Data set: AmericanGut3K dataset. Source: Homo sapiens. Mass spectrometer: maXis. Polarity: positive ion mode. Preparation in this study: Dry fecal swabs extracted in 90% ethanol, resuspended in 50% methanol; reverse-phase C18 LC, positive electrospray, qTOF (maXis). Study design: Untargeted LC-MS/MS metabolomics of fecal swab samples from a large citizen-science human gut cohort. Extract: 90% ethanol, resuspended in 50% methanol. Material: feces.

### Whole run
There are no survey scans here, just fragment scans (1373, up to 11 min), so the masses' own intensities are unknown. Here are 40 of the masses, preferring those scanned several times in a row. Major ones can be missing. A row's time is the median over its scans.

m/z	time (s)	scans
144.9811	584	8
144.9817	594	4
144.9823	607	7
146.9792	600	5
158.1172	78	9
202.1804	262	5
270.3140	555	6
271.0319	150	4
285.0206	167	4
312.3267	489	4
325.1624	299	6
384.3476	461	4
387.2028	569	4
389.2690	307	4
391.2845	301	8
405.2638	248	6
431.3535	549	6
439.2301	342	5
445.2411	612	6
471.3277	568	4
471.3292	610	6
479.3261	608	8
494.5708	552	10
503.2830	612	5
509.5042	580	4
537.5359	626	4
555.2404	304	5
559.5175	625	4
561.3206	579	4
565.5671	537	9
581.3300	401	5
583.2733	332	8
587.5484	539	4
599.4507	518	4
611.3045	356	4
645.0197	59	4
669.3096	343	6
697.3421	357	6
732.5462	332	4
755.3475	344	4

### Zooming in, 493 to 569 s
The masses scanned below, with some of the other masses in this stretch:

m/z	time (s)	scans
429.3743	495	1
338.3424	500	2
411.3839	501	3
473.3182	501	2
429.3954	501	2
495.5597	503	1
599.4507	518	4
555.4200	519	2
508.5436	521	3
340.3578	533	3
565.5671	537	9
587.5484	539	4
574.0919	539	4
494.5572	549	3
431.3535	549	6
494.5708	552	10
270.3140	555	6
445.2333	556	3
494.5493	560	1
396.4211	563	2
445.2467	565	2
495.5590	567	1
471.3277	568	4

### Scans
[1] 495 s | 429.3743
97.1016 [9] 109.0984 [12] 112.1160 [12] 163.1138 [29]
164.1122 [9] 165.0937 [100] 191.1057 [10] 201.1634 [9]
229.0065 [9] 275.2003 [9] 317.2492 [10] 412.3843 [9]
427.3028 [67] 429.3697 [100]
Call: Tentative composition C29H49O2+. Much of the strong signal is not assigned to this ion.

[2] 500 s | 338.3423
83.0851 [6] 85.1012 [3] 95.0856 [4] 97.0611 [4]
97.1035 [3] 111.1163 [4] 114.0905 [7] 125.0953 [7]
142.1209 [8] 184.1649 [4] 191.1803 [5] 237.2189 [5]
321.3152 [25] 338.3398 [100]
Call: Tentatively the lipid FA 22:1 amide (C22H43NO, [M+H]+).

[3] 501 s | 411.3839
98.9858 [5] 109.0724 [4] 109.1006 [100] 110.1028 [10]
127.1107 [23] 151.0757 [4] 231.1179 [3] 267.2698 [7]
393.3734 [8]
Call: Composition C26H51O3+; not identified further. This scan alone may not settle the call. Confidence 0.91.
Annotated peaks: 109.1006 C8H13+ | 127.1107 C8H15O+ | 393.3734 C26H49O2+ (loss of H2O)
Ranked candidates for C26H50O3 [M+H]+: 4-(oxolan-2-yl)butan-2-yl octadecanoate, CCCCCCCCCCCCCCCCCC(=O)OC(C)CCC1CCCO1 0.11 | 6-(oxiran-2-yl)hexyl octadecanoate, CCCCCCCCCCCCCCCCCC(=O)OCCCCCCC1CO1 0.05 | not listed 0.84

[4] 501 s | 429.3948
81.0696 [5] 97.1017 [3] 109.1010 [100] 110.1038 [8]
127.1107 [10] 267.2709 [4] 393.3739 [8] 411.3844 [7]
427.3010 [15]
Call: Composition C26H53O4+; not identified further. This scan alone may not settle the call. Confidence 0.91.
Annotated peaks: 81.0696 C6H9+ | 109.1010 C8H13+ | 127.1107 C8H15O+ | 393.3739 C26H49O2+ (loss of 2 H2O) | 411.3844 C26H51O3+ (loss of H2O)

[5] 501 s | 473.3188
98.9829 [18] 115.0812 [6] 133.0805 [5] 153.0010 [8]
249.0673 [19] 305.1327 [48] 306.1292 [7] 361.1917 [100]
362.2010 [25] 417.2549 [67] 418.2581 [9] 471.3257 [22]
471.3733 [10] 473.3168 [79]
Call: Tentative composition C31H41N2O2+. This scan alone may not settle the call. Confidence 0.66.
Annotated peaks: 361.1917 C23H25N2O2+ | 362.2010 C28H26+• | 417.2549 C27H33N2O2+ (loss of C4H8) | 473.3168 C31H41N2O2+ (precursor)

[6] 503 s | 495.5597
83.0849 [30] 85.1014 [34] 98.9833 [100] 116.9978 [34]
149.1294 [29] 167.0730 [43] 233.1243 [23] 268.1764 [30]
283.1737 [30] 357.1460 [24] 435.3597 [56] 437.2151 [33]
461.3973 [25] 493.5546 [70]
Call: Fragments with one fitting formula: 85.1014 C6H13+, 83.0849 C6H11+. No formula scored well. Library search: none.

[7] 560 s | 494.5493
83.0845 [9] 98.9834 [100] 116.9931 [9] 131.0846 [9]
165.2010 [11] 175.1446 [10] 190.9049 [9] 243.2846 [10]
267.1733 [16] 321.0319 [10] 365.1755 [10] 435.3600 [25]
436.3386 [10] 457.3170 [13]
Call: Fragments with one fitting formula: 131.0846 C10H11+, 83.0845 C6H11+. No formula scored well. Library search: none.

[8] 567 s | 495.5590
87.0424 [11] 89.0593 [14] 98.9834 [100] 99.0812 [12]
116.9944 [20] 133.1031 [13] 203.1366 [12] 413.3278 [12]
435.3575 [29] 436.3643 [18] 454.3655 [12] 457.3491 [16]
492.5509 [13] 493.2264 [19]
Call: Fragments with one fitting formula: 99.0812 C6H11O+, 89.0593 C4H9O2+. No formula scored well. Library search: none.

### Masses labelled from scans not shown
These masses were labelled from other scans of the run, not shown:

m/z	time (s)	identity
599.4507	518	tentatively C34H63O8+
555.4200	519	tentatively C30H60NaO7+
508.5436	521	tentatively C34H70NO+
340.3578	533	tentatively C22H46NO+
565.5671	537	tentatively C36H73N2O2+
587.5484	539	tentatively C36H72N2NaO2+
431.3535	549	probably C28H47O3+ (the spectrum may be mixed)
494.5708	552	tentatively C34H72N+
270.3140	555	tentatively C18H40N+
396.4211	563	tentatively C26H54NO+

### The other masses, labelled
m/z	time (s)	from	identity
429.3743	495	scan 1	tentatively C29H49O2+ (the spectrum may be mixed)
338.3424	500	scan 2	tentatively FA 22:1 amide, C22H43NO [M+H]+, usually a lab contaminant
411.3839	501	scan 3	probably C26H51O3+
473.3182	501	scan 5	tentatively C31H41N2O2+
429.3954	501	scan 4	probably C26H53O4+
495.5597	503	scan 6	unlabelled
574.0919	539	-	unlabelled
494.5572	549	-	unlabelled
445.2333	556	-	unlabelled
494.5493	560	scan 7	unlabelled
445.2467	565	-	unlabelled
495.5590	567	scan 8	unlabelled
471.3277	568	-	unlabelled